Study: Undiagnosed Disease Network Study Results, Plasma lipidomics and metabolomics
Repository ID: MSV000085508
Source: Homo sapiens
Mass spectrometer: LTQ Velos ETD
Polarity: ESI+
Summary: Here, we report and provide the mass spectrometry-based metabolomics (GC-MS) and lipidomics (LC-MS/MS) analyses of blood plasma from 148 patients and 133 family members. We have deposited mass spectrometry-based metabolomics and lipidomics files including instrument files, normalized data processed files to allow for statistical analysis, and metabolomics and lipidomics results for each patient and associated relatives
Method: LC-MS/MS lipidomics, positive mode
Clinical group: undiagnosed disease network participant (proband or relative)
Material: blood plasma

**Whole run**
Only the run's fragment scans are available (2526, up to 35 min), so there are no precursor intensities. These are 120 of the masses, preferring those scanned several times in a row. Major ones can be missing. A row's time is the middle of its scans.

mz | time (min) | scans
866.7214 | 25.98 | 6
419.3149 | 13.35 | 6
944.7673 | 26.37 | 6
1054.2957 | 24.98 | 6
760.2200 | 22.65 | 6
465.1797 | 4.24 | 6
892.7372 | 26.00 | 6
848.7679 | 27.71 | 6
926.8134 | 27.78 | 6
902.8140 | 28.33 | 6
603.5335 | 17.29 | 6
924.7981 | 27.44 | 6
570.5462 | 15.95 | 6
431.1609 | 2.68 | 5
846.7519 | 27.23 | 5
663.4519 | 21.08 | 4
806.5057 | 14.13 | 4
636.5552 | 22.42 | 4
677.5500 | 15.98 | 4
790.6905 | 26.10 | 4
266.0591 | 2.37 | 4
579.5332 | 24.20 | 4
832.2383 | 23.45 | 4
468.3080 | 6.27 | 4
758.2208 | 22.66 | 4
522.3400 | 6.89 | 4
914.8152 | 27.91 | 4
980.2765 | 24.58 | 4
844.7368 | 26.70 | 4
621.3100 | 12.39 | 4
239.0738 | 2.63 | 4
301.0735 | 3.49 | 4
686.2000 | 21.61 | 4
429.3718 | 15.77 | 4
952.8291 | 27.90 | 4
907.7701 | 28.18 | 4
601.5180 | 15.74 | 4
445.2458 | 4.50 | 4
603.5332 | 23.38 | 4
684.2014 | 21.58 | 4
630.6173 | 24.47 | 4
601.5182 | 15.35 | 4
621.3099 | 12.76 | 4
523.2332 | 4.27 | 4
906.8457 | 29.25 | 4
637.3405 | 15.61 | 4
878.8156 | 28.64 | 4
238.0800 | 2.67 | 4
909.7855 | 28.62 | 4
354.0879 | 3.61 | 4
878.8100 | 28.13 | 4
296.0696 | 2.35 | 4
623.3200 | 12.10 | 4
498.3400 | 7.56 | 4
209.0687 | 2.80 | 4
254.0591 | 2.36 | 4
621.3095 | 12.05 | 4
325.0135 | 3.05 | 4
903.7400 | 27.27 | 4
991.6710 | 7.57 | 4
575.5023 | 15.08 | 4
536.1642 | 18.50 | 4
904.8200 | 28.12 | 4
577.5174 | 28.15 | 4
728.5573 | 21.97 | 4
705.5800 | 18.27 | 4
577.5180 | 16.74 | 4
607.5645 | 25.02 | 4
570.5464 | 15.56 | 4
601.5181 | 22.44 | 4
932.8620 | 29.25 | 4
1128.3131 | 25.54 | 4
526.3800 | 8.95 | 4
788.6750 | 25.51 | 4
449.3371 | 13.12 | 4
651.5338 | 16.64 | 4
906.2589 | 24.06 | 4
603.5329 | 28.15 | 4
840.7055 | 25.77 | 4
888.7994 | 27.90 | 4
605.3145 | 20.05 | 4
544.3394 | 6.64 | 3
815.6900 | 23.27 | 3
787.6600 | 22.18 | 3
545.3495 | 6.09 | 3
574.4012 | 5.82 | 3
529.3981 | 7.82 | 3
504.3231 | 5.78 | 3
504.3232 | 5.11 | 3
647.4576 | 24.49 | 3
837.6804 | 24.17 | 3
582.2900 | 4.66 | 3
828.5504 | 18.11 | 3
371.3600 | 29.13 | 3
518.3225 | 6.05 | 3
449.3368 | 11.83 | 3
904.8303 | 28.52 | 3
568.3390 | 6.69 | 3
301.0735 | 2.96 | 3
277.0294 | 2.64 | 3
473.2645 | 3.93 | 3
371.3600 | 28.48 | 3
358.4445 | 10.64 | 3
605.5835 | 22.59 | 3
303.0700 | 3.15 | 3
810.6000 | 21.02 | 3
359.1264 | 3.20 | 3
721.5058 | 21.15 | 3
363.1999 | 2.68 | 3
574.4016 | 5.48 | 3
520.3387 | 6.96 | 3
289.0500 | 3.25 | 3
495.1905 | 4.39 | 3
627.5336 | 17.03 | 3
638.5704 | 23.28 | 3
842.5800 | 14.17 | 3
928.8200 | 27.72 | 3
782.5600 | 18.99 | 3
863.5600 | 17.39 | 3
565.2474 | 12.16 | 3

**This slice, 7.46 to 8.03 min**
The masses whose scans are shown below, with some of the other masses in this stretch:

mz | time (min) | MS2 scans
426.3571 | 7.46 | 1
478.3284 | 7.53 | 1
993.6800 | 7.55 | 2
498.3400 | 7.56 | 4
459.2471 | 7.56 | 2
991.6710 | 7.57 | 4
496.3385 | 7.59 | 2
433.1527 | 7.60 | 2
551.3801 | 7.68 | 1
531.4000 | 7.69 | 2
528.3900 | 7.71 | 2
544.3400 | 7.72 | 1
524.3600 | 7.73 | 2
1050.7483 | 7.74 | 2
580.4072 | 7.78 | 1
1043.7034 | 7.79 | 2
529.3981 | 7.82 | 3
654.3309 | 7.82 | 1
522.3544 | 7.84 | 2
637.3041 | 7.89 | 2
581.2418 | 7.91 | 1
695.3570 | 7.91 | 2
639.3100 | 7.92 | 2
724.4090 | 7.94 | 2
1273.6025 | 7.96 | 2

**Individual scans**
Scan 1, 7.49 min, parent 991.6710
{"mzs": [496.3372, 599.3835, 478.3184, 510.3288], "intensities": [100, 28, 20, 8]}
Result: The ion is C48H101N2O14P2+. A better scan would help confirm this.

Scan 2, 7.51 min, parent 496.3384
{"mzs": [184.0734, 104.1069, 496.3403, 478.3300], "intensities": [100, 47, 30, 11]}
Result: Assigned ions: 184.0734 C5H15NO4P+, 104.1069 C5H14NO+. lysophosphatidylcholine; LPC 16:0; C24H50NO7P; [M+H]+. Branching and the place of the chain on the backbone are not determined.

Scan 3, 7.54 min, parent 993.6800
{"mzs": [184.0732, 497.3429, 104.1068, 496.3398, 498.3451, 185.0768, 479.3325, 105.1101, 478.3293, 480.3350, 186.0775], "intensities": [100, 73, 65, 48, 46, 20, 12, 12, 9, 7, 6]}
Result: Tentative composition C48H101N2O14P2+. The selected precursor is its M+2 isotope peak.

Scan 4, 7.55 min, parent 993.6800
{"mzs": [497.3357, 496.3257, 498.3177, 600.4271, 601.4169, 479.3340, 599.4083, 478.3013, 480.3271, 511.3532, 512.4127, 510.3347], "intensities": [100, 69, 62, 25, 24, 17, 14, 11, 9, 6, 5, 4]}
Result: Tentative composition C48H101N2O14P2+. The selected precursor is its M+2 isotope peak.

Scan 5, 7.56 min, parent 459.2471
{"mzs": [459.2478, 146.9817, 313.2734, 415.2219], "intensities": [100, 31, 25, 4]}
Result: Assigned ions: 313.2734 C19H37O3+, 146.9817 C2H5NaO4P+. [M+Na]+ of C21H41O7P; a weak lead is C=COP(=O)(O)OCC(O)COC(=O)CCCCCCCCCCCCCCC or something close to it. Likely class: Glycerophospholipids.
Ranked candidates for C21H41O7P [M+Na]+:
  C=COP(=O)(O)OCC(O)COC(=O)CCCCCCCCCCCCCCC: 25%
  CCCCCCCCCCCCCCCC(=O)OCC(O)COP1(=O)OCCO1 (in silico): 10%
  none of these: 65%

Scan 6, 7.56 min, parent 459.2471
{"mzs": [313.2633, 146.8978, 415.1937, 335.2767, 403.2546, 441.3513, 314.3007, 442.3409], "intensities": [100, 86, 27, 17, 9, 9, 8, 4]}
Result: Tentative composition C21H41NaO7P+. A better scan would help confirm this.

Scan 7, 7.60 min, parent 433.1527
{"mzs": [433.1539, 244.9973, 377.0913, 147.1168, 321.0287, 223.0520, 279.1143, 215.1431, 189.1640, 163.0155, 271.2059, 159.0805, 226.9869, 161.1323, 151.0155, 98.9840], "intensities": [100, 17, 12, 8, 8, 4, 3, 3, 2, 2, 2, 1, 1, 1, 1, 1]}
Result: Losses from the precursor: C4H8 to 377.0913. By mass alone: 161.1323 C12H17+, 147.1168 C11H15+. Formula candidates: C19H31O7P2+, score 0.37; C24H27NaO4P+, score 0.11.

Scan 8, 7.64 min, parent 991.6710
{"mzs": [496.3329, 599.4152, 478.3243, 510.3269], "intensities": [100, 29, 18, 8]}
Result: Comes out with scan 2, and together they fit one molecule, C24H50NO7P, as [M+H]+ there and [2M+H]+ here. So this ion is probably C48H101N2O14P2+.

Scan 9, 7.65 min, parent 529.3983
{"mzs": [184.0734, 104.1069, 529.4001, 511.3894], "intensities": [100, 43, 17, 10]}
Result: Losses from the precursor: H2O to 511.3894. By mass alone: 104.1069 C5H14NO+. Formula candidates: C25H58N2O7P+, score 0.08.

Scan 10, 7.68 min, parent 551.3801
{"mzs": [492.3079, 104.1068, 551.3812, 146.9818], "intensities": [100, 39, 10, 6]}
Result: Losses from the precursor: C3H9N to 492.3079. By mass alone: 104.1068 C5H14NO+.

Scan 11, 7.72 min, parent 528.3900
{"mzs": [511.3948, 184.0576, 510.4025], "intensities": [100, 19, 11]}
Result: Tentative composition C29H54NO7+. A better scan would help confirm this. Some main peaks are unassigned, so the spectrum may be mixed.

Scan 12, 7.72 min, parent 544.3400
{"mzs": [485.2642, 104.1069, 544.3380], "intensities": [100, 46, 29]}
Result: Probably LPC 20:4, C28H50NO7P, as [M+H]+.

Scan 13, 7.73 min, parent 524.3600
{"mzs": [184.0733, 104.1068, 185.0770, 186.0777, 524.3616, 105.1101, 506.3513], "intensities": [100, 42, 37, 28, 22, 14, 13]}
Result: Losses from the precursor: H2O to 506.3513. Tentative composition C26H53NO7P+. The selected precursor is its M+2 isotope peak.

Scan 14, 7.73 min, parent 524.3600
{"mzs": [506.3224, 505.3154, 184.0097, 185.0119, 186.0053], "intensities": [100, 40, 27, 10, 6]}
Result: Tentative composition C26H53NO7P+. The selected precursor is its M+2 isotope peak.

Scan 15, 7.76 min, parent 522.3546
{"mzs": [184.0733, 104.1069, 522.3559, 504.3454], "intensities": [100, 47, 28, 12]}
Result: Peaks explained: 504.3454 C26H51NO6P+, 184.0733 C5H15NO4P+, 104.1069 C5H14NO+. Lipid: LPC 18:1 (C26H52NO7P, [M+H]+). The chain is known only by its carbons and double bonds.

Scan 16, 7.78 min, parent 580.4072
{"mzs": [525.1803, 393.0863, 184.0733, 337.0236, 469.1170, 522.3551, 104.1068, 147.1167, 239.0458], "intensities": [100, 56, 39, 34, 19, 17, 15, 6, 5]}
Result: Tentative composition C28H59N3O7P+. A better scan would help confirm this. Some main peaks are unassigned, so the spectrum may be mixed.

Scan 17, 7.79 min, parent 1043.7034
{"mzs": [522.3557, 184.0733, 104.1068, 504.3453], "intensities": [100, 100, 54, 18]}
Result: Appears at about the same time as scan 15, and the two masses fit one molecule, C26H52NO7P, as [M+H]+ there and [2M+H]+ here. The ion is then C52H105N2O14P2+.

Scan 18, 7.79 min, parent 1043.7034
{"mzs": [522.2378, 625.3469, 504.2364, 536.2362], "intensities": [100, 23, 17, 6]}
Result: Appears at about the same time as scan 15, and together they fit one molecule, C26H52NO7P, as [M+H]+ there and [2M+H]+ here. The ion is then C52H105N2O14P2+.

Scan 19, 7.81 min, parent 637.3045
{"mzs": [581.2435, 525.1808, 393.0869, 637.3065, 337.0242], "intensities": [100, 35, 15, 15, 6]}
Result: Losses from the precursor: C4H8 to 581.2435. Tentative composition C33H51O8P2+. Another ion of the same compound would help confirm this.

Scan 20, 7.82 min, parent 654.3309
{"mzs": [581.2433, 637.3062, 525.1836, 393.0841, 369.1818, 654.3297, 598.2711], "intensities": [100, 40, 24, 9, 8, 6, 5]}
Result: Losses from the precursor: NH3 to 637.3062. Fragment formulas: 637.3062 C33H51O8P2+, 598.2711 C29H46NO8P2+, 581.2433 C29H43O8P2+, 369.1818 C19H30O5P+. Tentative composition C33H54NO8P2+.
Ranked candidates for C33H50O8P2 [M+NH4]+:
  CC(C)(C)c1ccc(OP2(=O)OCC3(CO2)COP(=O)(Oc2ccc(C(C)(C)C)cc2C(C)(C)C)OC3)c(C(C)(C)C)c1: 33%
  none of these: 67%

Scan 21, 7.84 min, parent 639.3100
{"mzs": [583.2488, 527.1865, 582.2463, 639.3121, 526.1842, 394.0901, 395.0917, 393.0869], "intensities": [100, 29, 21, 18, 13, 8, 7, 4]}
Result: Losses from the precursor: C4H8 to 583.2488. Formula candidates: C31H47N2O12+, score 0.09.

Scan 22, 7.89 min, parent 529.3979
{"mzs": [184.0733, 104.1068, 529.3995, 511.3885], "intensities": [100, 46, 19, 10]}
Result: By mass alone: 104.1068 C5H14NO+. Formula candidates: C25H58N2O7P+, score 0.36.

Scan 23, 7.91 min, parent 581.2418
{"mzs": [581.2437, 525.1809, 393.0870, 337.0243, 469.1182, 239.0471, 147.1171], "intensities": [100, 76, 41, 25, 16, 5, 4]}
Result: Losses from the precursor: C4H8 to 525.1809. By mass alone: 147.1171 C11H15+.

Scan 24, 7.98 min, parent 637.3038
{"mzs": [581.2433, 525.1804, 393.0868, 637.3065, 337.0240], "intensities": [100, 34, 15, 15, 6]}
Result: Losses from the precursor: C4H8 to 581.2433. Tentative composition C33H51O8P2+. Another ion of the same compound would help confirm this.

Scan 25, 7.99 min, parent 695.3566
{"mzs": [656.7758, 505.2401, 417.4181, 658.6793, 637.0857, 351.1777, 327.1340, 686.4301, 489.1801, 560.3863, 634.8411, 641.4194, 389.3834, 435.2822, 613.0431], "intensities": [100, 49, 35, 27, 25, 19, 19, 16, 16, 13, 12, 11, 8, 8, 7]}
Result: Tentative composition C35H57N2O8P2+. Another ion of the same compound would help confirm this.

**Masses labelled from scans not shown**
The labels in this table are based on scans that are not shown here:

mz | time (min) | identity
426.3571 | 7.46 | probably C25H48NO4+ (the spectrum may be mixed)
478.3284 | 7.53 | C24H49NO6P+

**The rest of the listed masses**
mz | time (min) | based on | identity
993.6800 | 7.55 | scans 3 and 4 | perhaps an isotope peak of C48H101N2O14P2+
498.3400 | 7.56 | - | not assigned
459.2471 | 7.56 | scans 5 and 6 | tentatively C=COP(=O)(O)OCC(O)COC(=O)CCCCCCCCCCCCCCC or an isomer, C21H41O7P [M+Na]+
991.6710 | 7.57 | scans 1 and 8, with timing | probably [2M+H]+ of the molecule that gives 496.3385 (LPC 16:0)
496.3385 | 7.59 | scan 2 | LPC 16:0, C24H50NO7P [M+H]+
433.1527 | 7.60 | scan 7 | not assigned
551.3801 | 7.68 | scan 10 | not assigned
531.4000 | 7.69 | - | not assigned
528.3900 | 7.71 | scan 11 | tentatively C29H54NO7+ (the spectrum may be mixed)
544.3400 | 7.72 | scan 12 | likely LPC 20:4, C28H50NO7P [M+H]+
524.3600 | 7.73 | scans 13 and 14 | perhaps an isotope peak of C26H53NO7P+
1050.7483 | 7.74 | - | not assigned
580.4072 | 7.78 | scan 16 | tentatively C28H59N3O7P+ (the spectrum may be mixed)
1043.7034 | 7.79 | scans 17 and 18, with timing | probably [2M+H]+ of the molecule that gives 522.3544 (LPC 18:1)
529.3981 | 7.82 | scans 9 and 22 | not assigned
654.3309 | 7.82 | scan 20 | tentatively C33H54NO8P2+
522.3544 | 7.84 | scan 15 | LPC 18:1, C26H52NO7P [M+H]+
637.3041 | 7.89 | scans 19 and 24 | tentatively C33H51O8P2+
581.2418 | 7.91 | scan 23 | not assigned
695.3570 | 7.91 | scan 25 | tentatively C35H57N2O8P2+
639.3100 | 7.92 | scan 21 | not assigned
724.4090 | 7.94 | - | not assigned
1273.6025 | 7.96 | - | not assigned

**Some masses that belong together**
- At 7.59 min, 2 masses probably come from one molecule, LPC 16:0 (C24H50NO7P): 496.3385 [M+H]+ and 991.6710 [2M+H]+.
- At 7.84 min, 2 masses probably come from one molecule, LPC 18:1 (C26H52NO7P): 522.3544 [M+H]+ and 1043.7034 [2M+H]+.